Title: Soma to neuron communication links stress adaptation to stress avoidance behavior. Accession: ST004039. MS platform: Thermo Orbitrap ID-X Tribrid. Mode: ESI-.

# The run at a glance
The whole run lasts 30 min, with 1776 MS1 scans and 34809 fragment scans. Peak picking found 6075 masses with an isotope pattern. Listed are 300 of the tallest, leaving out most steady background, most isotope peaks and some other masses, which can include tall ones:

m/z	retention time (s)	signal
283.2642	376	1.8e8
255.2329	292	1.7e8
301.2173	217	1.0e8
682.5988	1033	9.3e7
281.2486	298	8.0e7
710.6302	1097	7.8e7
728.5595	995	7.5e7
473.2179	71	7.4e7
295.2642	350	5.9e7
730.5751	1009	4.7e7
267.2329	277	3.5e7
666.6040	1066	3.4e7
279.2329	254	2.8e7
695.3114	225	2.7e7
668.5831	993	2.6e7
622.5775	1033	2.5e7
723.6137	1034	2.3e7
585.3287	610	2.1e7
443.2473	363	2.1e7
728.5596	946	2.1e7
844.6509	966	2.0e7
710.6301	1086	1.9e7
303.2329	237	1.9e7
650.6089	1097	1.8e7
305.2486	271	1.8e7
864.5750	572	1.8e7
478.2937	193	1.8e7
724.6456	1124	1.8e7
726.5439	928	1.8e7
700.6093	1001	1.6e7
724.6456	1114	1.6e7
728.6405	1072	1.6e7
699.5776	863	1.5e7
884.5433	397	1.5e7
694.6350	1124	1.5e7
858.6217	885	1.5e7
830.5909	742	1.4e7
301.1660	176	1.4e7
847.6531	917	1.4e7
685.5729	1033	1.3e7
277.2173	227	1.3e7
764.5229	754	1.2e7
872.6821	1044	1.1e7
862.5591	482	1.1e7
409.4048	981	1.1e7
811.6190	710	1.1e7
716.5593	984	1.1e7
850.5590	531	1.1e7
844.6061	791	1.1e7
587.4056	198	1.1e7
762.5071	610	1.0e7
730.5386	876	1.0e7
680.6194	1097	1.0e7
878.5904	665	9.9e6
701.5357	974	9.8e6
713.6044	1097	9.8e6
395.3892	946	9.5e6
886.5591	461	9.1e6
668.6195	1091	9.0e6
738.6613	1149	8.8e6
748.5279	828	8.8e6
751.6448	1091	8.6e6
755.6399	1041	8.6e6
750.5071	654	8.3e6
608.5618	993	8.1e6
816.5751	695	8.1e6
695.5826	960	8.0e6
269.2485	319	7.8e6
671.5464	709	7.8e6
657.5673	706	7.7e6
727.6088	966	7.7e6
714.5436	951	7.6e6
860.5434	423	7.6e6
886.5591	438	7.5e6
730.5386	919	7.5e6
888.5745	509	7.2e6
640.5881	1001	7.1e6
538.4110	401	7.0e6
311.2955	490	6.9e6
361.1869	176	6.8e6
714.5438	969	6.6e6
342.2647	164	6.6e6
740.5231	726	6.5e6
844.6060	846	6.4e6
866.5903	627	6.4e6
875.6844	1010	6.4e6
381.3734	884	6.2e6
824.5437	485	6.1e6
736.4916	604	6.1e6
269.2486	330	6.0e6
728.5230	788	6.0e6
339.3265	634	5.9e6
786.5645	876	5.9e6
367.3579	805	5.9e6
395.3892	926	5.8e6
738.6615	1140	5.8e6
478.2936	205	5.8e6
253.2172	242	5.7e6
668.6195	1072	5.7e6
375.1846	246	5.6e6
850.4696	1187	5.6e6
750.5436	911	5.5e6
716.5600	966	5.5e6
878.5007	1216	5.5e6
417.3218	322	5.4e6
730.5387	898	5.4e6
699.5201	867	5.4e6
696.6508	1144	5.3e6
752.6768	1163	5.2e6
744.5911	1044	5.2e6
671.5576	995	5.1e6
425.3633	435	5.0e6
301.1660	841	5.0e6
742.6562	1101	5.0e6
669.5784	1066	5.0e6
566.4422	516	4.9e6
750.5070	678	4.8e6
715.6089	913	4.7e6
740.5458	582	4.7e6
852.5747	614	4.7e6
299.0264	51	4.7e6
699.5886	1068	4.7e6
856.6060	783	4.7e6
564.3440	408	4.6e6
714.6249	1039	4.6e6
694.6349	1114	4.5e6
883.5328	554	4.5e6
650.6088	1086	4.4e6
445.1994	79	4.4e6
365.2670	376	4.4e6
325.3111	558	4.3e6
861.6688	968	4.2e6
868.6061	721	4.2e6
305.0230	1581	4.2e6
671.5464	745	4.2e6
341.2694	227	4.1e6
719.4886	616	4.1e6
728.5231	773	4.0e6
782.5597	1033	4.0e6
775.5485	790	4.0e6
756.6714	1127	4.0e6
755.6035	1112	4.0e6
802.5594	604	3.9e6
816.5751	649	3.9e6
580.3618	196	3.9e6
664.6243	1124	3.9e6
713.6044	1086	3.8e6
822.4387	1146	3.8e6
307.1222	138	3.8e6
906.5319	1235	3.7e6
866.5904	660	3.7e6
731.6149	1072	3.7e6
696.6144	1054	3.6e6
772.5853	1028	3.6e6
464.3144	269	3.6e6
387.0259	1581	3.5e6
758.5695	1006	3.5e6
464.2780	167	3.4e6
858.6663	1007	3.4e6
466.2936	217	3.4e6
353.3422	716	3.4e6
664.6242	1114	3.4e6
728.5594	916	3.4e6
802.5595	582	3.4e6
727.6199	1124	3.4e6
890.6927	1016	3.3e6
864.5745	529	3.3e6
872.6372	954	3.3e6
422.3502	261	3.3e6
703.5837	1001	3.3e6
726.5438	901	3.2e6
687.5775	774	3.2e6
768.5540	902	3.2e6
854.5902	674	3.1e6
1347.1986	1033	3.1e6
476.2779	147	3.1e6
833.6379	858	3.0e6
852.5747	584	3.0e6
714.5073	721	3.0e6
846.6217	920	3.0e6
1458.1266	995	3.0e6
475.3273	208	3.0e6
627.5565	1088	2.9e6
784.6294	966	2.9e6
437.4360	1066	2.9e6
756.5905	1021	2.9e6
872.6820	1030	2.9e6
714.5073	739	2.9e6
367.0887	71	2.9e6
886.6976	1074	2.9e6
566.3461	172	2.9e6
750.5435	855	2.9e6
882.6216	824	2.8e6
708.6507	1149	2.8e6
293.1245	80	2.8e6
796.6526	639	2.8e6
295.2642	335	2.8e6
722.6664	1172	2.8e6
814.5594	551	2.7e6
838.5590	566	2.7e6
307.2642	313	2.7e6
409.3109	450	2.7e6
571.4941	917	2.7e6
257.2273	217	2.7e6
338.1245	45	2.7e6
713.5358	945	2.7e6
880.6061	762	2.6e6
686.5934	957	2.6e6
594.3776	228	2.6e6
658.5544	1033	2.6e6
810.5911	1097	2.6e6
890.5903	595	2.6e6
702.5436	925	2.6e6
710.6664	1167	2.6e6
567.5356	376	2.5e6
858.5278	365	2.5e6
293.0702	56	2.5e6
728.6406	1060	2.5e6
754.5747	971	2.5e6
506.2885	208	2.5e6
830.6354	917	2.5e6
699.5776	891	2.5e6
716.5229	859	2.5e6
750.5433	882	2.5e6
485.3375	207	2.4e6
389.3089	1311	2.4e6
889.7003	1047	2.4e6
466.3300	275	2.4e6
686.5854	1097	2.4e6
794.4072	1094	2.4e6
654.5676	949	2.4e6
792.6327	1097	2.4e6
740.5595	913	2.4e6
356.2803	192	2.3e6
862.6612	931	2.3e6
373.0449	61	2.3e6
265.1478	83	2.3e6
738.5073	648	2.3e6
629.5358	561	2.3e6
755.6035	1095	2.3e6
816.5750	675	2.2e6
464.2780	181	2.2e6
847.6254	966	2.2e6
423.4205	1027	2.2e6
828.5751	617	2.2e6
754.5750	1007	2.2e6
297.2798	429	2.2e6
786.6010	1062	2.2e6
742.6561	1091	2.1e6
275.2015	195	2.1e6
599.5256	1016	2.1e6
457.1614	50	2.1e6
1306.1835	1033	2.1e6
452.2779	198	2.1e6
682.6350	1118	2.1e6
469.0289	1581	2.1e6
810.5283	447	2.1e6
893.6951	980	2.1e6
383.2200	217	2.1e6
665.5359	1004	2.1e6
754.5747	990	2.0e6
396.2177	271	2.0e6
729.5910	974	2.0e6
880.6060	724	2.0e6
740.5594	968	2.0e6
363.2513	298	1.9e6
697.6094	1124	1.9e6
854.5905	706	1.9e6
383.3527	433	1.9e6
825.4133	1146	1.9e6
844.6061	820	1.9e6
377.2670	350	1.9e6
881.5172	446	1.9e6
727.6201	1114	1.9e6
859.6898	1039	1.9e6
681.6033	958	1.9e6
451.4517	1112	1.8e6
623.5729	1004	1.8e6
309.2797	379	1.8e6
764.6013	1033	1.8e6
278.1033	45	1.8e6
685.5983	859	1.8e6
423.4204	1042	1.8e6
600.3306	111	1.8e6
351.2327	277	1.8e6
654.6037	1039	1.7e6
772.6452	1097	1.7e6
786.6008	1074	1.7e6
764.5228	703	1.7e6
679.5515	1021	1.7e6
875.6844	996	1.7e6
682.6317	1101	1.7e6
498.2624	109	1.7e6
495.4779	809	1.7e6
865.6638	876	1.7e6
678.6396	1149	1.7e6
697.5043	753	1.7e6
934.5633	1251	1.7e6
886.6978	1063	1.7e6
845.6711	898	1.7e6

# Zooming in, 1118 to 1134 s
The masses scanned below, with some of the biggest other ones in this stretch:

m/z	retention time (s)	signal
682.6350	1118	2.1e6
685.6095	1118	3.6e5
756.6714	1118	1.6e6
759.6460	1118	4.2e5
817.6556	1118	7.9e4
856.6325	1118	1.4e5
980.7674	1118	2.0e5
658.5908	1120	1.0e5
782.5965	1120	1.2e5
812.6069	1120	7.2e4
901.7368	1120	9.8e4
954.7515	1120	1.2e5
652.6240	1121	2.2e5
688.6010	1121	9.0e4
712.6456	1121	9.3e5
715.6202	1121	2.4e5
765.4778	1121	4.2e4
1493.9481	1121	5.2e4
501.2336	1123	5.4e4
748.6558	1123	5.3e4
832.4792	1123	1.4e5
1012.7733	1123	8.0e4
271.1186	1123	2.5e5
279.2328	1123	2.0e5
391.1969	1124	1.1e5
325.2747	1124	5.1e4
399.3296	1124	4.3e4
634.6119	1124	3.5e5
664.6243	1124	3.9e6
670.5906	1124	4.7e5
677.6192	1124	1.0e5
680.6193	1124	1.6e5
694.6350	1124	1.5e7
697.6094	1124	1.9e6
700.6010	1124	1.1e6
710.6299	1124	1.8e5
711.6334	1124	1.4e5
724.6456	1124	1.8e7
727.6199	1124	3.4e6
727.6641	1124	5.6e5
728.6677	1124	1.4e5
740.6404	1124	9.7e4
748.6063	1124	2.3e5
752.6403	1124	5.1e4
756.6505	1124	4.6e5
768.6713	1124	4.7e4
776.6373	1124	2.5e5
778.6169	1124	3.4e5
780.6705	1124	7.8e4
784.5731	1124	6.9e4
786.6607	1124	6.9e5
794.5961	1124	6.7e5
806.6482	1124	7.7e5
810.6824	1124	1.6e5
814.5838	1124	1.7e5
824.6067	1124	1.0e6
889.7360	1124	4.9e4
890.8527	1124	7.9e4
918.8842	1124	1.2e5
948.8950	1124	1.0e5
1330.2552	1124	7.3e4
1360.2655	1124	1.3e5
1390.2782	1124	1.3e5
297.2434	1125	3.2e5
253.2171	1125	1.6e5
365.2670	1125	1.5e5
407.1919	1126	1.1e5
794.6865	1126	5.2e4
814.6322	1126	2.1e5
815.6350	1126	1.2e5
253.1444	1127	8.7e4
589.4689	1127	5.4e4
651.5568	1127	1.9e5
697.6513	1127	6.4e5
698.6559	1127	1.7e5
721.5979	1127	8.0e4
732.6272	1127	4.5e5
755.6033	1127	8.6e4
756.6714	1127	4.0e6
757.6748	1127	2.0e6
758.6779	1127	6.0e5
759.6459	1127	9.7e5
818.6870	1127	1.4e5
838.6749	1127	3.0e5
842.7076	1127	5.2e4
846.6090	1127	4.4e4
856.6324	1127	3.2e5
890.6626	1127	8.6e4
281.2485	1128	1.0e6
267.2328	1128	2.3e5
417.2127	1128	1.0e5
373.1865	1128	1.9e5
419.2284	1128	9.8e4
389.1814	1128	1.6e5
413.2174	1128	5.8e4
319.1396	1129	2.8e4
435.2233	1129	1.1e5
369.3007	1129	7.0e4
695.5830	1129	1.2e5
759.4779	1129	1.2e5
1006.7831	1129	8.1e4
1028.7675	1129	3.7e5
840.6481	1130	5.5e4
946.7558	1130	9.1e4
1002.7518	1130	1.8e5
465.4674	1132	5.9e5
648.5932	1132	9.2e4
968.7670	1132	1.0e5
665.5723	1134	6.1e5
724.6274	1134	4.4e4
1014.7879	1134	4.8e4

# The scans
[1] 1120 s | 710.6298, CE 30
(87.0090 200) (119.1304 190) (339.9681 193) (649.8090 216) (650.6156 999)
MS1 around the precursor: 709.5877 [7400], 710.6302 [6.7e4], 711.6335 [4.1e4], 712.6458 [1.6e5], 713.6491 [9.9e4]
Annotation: Best ion formula, uncertain: C43H84NO6-.

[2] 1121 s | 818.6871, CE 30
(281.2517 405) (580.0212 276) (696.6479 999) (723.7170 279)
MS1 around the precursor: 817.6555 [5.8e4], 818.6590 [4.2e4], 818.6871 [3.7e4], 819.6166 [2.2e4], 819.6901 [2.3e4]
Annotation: Best ion formula, uncertain: C50H92NO7-. The spectrum may be mixed.

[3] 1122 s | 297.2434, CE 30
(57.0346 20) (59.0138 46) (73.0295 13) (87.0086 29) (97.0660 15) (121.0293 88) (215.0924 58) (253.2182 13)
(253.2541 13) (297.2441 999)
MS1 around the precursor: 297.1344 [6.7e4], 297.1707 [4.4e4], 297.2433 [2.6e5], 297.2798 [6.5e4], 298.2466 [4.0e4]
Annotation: Composition C18H33O3-; not identified further. The spectrum may be mixed.

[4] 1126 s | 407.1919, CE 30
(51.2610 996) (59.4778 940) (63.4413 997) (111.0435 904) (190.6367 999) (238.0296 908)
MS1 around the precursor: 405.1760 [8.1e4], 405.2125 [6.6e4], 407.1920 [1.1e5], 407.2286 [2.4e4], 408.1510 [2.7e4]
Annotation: Best ion formula, uncertain: C18H31O10-. A better scan would help confirm this. Some main peaks are unassigned, so the spectrum may be mixed.

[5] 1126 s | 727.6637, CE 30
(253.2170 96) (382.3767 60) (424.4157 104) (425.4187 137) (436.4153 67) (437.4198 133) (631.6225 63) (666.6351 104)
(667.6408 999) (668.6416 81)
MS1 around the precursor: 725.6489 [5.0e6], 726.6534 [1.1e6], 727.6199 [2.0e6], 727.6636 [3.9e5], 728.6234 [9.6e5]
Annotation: Composition C44H88NO6-; not identified further. What was isolated is the M+1 isotope of that ion. The spectrum may be mixed.

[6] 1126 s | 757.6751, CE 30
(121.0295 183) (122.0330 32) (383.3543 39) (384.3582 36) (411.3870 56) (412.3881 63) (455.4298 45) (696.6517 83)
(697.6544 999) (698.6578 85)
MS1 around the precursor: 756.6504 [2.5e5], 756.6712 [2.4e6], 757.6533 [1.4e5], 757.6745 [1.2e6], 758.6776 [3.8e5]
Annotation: Precursor loses C2H4O2 to 697.6544. Best ion formula, uncertain: C45H90NO7-. What was isolated is the M+1 isotope of that ion.

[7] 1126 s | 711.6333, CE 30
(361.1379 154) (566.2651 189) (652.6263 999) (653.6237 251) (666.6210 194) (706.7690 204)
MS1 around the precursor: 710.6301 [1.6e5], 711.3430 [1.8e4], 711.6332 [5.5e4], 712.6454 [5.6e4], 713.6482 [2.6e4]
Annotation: Best ion formula, uncertain: C43H84NO6-. What was isolated is the M+1 isotope of that ion. Confidence 0.84.

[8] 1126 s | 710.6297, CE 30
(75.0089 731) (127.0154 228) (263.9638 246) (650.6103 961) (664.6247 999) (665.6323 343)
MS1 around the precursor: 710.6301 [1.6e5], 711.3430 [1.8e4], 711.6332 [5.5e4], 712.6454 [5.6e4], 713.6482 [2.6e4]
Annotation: Fragments: 664.6247 C42H82NO4-, 650.6103 C41H80NO4-, 75.0089 C2H3O3-. Composition C43H84NO6-; not identified further. Confidence 1.00.

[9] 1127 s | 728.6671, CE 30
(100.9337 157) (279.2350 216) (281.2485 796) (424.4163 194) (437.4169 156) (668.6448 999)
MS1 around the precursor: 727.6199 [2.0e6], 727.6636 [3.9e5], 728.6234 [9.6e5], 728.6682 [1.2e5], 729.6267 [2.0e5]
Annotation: Best ion formula, uncertain: C44H88NO6-. What was isolated is the M+2 isotope of that ion. The spectrum may be mixed.

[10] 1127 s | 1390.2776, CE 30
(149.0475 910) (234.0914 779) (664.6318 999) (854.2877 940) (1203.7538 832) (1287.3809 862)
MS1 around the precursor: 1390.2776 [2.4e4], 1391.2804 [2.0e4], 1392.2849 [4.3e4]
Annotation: Best ion formula, uncertain: C86H169N2O10-. Another ion of the same compound would help confirm this. Some main peaks are unassigned, so the spectrum may be mixed.

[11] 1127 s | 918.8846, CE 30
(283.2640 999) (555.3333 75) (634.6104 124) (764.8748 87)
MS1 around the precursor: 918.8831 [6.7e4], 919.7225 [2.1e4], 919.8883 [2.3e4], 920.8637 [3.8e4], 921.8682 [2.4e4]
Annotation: Ion C59H116NO5-, likely [M-H]- of C59H117NO5; structure open. Confidence 0.72.

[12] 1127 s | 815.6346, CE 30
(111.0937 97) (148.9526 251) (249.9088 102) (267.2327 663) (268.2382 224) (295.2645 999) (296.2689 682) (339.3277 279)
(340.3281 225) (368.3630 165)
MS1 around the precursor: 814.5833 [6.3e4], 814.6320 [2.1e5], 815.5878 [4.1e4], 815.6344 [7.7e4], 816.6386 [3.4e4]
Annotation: Best ion formula, uncertain: C46H89NO8P-. What was isolated is the M+1 isotope of that ion. Confidence 0.72.

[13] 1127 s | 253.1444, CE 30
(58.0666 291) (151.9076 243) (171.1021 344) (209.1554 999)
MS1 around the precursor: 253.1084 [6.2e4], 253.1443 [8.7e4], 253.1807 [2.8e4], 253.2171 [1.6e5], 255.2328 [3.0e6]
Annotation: Composition C14H21O4-; not identified further. Confidence 0.98.

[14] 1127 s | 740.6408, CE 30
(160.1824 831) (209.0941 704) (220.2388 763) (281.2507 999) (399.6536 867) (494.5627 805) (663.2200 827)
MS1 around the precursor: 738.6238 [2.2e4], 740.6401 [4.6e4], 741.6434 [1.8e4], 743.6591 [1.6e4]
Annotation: Best ion formula, uncertain: C44H86NO7-. Another ion of the same compound would help confirm this. Some main peaks are unassigned, so the spectrum may be mixed.

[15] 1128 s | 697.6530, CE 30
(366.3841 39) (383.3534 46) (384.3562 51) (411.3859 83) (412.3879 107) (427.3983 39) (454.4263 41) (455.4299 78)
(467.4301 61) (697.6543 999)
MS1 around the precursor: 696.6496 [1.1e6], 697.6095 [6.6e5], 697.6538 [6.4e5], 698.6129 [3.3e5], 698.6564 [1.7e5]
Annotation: No formula scored well. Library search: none. The spectrum may be mixed.

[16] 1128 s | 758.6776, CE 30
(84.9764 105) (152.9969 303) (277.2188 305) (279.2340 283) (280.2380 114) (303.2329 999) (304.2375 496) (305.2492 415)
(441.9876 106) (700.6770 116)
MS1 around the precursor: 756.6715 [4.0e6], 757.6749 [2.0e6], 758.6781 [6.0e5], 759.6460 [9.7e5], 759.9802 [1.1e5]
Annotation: Best ion formula, uncertain: C45H90NO7-. What was isolated is the M+2 isotope of that ion.

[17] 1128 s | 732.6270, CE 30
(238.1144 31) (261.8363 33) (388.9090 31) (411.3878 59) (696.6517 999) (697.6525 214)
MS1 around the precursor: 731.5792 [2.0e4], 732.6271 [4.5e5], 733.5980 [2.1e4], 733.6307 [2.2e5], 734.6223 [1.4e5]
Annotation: Precursor loses HCl to 696.6517. Best ion formula, uncertain: C43H87ClNO5-. Another ion of the same compound would help confirm this. Confidence 0.53.

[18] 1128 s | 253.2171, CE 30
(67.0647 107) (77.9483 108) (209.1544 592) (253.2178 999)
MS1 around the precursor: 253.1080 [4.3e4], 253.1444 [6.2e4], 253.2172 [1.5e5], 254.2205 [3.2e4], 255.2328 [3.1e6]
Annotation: Best ion formula, uncertain: C16H29O2-. May be an in-source fragment. Confidence 0.89.

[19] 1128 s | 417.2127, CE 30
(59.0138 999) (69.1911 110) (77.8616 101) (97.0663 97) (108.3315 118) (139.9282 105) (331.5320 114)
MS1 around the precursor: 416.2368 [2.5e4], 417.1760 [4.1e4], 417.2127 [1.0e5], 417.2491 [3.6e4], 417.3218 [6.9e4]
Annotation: Assigned product ions: 97.0663 C6H9O-, 59.0138 C2H3O2-. Best ion formula, uncertain: C20H33O9-. Confidence 0.84. The spectrum may be mixed.

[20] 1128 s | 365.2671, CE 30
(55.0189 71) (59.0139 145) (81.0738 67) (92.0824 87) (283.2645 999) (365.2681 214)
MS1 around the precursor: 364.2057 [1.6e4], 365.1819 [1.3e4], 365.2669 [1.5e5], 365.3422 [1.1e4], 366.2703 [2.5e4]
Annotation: Candidate ion formulas, none certain: C20H36F3O2-, score 0.20. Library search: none.

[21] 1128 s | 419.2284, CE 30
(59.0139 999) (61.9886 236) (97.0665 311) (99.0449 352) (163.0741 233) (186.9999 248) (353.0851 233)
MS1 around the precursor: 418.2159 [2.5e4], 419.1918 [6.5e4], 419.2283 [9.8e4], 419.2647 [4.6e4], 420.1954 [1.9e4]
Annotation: Best ion formula, uncertain: C20H35O9-. A better scan would help confirm this. Confidence 0.79. The spectrum may be mixed.

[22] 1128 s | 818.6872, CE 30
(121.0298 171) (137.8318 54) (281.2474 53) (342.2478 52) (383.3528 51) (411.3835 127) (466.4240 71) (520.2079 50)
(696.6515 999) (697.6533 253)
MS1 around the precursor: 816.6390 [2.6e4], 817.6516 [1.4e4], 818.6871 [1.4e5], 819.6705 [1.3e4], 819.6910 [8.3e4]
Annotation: Best ion formula, uncertain: C50H92NO7-. Confidence 0.64.

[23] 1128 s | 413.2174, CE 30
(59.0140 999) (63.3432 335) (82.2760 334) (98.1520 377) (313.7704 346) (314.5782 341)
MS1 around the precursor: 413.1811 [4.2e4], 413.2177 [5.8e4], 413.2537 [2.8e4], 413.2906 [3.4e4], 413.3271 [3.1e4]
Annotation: Composition C21H33O8-; not identified further. Another ion of the same compound would help confirm this. Some main peaks are unassigned, so the spectrum may be mixed. The spectrum may be mixed.

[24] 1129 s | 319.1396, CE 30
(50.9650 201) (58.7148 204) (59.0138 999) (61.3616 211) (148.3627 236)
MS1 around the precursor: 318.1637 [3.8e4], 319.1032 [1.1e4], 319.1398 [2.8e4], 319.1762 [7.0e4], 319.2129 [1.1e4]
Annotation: Best ion formula, uncertain: C14H23O8-. Another ion of the same compound would help confirm this. Confidence 0.85. The spectrum may be mixed.

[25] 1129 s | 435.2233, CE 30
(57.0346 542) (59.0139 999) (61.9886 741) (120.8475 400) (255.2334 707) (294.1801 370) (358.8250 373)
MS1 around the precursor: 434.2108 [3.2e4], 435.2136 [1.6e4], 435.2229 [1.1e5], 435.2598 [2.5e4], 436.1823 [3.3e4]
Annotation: Best ion formula, uncertain: C20H35O10-. Another ion of the same compound would help confirm this. Confidence 0.77.

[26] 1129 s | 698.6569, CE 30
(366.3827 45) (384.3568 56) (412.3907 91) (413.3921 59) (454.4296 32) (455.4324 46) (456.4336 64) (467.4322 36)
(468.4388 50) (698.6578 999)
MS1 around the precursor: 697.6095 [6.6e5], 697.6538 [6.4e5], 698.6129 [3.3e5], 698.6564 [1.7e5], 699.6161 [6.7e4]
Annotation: Best ion formula, uncertain: C43H86NO5-. What was isolated is the M+2 isotope of that ion. The spectrum may be mixed.

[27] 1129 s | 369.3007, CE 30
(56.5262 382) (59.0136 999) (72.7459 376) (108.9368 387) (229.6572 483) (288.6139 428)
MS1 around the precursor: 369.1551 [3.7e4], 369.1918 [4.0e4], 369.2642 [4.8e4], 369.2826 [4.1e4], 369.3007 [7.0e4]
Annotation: Composition C22H41O4-; not identified further. A better scan would help confirm this. The spectrum may be mixed.

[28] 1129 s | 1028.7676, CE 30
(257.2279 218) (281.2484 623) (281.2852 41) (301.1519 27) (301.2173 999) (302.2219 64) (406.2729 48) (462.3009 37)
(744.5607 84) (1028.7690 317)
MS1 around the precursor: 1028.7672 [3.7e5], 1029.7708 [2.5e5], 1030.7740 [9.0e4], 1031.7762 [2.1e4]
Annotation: Ion C61H107NO9P-, likely [M-H]- of C61H108NO9P; structure open. Confidence 0.94. Class: Glycerophospholipids.

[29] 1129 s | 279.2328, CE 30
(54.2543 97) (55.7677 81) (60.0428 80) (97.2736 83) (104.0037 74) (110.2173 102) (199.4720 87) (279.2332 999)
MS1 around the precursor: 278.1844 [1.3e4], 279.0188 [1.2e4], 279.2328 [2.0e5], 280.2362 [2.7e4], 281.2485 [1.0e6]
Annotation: Best ion formula, uncertain: C18H31O2-. Another ion of the same compound would help confirm this.

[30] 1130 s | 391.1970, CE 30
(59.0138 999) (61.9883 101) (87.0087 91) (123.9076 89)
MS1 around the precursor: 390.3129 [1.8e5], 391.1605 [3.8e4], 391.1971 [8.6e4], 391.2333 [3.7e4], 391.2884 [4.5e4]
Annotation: Composition C18H31O9-; not identified further. A better scan would help confirm this. Confidence 0.92. The spectrum may be mixed.

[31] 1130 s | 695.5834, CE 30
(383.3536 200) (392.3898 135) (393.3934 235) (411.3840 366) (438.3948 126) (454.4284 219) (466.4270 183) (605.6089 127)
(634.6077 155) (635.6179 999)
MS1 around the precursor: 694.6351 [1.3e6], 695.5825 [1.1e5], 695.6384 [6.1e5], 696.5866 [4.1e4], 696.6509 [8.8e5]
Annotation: Likely inorganic or metal-containing ion. A better scan would help confirm this. Confidence 0.78. The spectrum may be mixed.

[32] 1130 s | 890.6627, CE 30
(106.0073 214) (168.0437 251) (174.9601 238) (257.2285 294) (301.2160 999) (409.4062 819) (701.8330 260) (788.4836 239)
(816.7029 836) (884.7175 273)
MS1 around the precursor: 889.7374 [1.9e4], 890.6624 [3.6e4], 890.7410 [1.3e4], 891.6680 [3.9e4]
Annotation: Composition C52H93NO8P-; not identified further. A better scan would help confirm this.

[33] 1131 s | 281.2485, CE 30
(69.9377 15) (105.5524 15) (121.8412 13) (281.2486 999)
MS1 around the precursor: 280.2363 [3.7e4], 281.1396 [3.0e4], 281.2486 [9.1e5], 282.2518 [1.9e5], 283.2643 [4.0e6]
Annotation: Composition C18H33O2-; not identified further. May be an in-source fragment.

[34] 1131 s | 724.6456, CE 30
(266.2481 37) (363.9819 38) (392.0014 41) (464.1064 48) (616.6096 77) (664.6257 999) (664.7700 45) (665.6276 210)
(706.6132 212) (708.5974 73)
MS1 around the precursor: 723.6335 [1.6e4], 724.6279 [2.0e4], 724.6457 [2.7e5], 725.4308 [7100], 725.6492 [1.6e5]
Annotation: Precursor loses C2H4O2 to 664.6257. Best ion formula, uncertain: C44H86NO6-. Confidence 0.71.

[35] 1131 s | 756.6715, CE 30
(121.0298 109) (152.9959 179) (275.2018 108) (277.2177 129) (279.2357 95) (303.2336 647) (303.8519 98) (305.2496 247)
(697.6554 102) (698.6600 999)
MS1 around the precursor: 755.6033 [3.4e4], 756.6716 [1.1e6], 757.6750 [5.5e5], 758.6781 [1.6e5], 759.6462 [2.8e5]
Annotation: Best ion formula, uncertain: C45H90NO7-. A better scan would help confirm this.

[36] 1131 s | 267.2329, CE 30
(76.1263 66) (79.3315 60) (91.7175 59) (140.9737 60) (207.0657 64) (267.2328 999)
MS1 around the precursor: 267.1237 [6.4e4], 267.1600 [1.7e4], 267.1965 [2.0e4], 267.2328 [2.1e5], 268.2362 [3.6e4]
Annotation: Composition C17H31O2-; not identified further. A better scan would help confirm this.

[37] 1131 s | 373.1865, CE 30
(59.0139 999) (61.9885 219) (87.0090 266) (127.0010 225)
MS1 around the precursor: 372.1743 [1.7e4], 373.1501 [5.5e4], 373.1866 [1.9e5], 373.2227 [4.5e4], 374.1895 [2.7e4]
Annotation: Best ion formula, uncertain: C18H29O8-. Confidence 0.85.

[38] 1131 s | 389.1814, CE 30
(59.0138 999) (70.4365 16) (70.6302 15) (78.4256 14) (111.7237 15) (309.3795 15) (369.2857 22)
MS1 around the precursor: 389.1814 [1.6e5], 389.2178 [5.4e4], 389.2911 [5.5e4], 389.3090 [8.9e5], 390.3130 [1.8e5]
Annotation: Composition C18H29O9-; not identified further. Confidence 0.91. The spectrum may be mixed.

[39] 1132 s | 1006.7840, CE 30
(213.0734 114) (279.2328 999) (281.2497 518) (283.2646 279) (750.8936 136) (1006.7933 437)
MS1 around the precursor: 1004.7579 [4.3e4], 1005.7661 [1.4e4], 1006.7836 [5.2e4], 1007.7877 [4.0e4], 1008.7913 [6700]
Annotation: Fragments: 283.2646 C18H35O2-, 279.2328 C18H31O2-. Best ion formula, uncertain: C59H109NO9P-. Confidence 0.70.

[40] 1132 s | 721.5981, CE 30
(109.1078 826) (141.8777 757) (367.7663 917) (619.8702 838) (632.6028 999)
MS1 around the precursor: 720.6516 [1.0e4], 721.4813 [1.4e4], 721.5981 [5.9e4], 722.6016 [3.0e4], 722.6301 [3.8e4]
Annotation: Best ion formula, uncertain: C44H81O7-. A better scan would help confirm this. Some main peaks are unassigned, so the spectrum may be mixed.

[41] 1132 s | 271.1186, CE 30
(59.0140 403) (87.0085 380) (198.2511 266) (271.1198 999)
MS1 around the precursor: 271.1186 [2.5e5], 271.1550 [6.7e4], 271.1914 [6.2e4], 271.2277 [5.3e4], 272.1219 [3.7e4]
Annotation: Best ion formula, uncertain: C13H19O6-. Confidence 0.83.

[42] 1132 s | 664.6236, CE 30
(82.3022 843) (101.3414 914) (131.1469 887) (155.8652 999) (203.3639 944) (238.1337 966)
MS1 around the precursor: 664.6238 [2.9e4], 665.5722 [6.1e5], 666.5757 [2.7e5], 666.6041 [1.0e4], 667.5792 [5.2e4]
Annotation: This mass peaks at the same time as that of scan 1, and the two masses fit one molecule, C42H83NO4, as [M+HCOO]- there and [M-H]- here. So this ion is probably C42H82NO4-.

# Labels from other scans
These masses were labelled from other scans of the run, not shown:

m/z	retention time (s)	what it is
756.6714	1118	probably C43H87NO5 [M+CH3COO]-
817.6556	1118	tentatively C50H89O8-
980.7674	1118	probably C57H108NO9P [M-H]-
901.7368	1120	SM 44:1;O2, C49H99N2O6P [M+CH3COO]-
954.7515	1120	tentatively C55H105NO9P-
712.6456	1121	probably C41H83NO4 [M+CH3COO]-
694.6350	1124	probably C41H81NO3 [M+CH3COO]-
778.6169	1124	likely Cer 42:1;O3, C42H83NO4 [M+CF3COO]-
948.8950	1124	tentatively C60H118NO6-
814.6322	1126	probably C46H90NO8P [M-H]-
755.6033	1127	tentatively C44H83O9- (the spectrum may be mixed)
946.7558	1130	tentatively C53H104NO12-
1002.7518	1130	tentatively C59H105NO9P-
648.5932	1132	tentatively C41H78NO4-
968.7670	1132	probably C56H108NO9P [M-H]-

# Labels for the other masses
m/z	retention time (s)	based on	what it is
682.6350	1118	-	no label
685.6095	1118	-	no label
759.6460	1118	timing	probably [M+NO3]- of the molecule that gives 756.6714 (C43H87NO5)
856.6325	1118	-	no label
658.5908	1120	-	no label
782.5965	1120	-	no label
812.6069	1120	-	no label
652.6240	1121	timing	probably [M-H]- of the molecule that gives 712.6456 (C41H83NO4)
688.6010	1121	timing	probably [M+Cl]- of the molecule that gives 712.6456 (C41H83NO4)
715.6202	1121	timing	probably [M+NO3]- of the molecule that gives 712.6456 (C41H83NO4)
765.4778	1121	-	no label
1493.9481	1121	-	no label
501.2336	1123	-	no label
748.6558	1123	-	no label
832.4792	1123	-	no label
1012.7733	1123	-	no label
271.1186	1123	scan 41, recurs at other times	tentatively C13H19O6- (perhaps background, or a peak's tail)
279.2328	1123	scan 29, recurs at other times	tentatively C18H31O2- (perhaps background, or a peak's tail)
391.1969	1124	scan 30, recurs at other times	probably C18H31O9- (the spectrum may be mixed) (perhaps background, or a peak's tail)
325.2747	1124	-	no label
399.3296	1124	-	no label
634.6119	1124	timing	probably [M-H]- of the molecule that gives 694.6350 (C41H81NO3)
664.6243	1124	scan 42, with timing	probably [M-H]- of the molecule that gives 778.6169 (likely Cer 42:1;O3)
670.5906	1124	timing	probably [M+Cl]- of the molecule that gives 694.6350 (C41H81NO3)
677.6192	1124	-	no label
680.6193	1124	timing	probably [M+HCOO]- of the molecule that gives 694.6350 (C41H81NO3)
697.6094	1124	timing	probably [M+NO3]- of the molecule that gives 694.6350 (C41H81NO3)
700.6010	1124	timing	probably [M+Cl]- of the molecule that gives 778.6169 (likely Cer 42:1;O3)
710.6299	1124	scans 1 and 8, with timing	probably [M+HCOO]- of the molecule that gives 778.6169 (likely Cer 42:1;O3)
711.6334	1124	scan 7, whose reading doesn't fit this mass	no label
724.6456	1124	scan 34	tentatively C44H86NO6-
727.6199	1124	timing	probably [M+NO3]- of the molecule that gives 778.6169 (likely Cer 42:1;O3)
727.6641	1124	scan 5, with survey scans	probably an isotope peak of 724.6456
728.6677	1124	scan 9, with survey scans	probably an isotope peak of 724.6456
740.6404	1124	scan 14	tentatively C44H86NO7- (the spectrum may be mixed)
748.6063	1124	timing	probably [M+CF3COO]- of the molecule that gives 694.6350 (C41H81NO3)
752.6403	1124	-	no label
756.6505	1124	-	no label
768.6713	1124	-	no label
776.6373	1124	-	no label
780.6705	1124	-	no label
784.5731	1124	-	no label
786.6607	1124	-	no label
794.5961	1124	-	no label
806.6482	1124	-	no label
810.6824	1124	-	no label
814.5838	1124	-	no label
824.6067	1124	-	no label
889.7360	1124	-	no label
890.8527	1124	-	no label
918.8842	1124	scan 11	probably C59H117NO5 [M-H]-
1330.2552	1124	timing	probably [2M-H]- of the molecule that gives 778.6169 (likely Cer 42:1;O3)
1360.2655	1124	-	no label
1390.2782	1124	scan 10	tentatively C86H169N2O10- (the spectrum may be mixed)
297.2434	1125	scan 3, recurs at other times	probably C18H33O3- (the spectrum may be mixed) (perhaps background, or a peak's tail)
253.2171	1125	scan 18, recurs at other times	tentatively C16H29O2- (perhaps background, or a peak's tail)
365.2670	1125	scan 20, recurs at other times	no label (perhaps background, or a peak's tail)
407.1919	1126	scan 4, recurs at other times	tentatively C18H31O10- (the spectrum may be mixed) (perhaps background, or a peak's tail)
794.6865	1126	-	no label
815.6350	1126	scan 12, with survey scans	probably an isotope peak of 814.6322
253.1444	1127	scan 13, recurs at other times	C14H21O4- (perhaps background, or a peak's tail)
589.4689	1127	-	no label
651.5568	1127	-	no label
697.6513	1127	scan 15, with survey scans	probably an isotope peak of 694.6350
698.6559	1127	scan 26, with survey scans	probably an isotope peak of 694.6350
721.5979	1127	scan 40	tentatively C44H81O7- (the spectrum may be mixed)
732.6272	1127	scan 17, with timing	probably [M+Cl]- of the molecule that gives 756.6714 (tentatively C43H87NO5)
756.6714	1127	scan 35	tentatively C45H90NO7-, which with 732.6272 and 759.6459 fits [M+CH3COO]- of C43H87NO5
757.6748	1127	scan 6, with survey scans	probably an isotope peak of 756.6714
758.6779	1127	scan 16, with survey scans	probably an isotope peak of 756.6714
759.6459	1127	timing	probably [M+NO3]- of the molecule that gives 756.6714 (tentatively C43H87NO5)
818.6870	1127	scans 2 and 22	tentatively C50H92NO7- (the spectrum may be mixed)
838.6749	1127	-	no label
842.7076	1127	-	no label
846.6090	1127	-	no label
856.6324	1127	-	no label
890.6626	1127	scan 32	probably C52H93NO8P-
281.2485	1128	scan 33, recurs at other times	probably C18H33O2- (perhaps background, or a peak's tail)
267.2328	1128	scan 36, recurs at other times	probably C17H31O2- (perhaps background, or a peak's tail)
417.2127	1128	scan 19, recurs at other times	tentatively C20H33O9- (the spectrum may be mixed) (perhaps background, or a peak's tail)
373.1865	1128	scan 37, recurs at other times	tentatively C18H29O8- (perhaps background, or a peak's tail)
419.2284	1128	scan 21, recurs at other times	tentatively C20H35O9- (the spectrum may be mixed) (perhaps background, or a peak's tail)
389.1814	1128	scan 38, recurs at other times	C18H29O9- (the spectrum may be mixed) (perhaps background, or a peak's tail)
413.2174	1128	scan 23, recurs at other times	probably C21H33O8- (the spectrum may be mixed) (perhaps background, or a peak's tail)
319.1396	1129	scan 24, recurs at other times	tentatively C14H23O8- (the spectrum may be mixed) (perhaps background, or a peak's tail)
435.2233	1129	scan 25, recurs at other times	tentatively C20H35O10- (perhaps background, or a peak's tail)
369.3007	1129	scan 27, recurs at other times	probably C22H41O4- (the spectrum may be mixed) (perhaps background, or a peak's tail)
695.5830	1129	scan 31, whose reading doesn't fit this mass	no label
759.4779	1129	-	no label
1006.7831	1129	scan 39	tentatively C59H109NO9P-
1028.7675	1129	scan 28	probably C61H108NO9P [M-H]-
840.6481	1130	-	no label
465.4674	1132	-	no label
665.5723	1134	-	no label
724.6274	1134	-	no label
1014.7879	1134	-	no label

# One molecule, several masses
- At 1118 s, 2 masses probably come from one molecule, C43H87NO5: 756.6714 [M+CH3COO]- and 759.6460 [M+NO3]-.
- At 1121 s, 4 masses probably come from one molecule, C41H83NO4: 712.6456 [M+CH3COO]-, 652.6240 [M-H]-, 688.6010 [M+Cl]- and 715.6202 [M+NO3]-.
- At 1124 s, 6 masses probably come from one molecule, likely Cer 42:1;O3 (C42H83NO4): 778.6169 [M+CF3COO]-, 664.6243 [M-H]-, 710.6299 [M+HCOO]-, 700.6010 [M+Cl]-, 727.6199 [M+NO3]- and 1330.2552 [2M-H]-.
- At 1124 s, 6 masses probably come from one molecule, C41H81NO3: 694.6350 [M+CH3COO]-, 634.6119 [M-H]-, 680.6193 [M+HCOO]-, 670.5906 [M+Cl]-, 697.6094 [M+NO3]- and 748.6063 [M+CF3COO]-.
- At 1127 s, 3 masses probably come from one molecule, C43H87NO5: 756.6714 [M+CH3COO]-, 732.6272 [M+Cl]- and 759.6459 [M+NO3]-.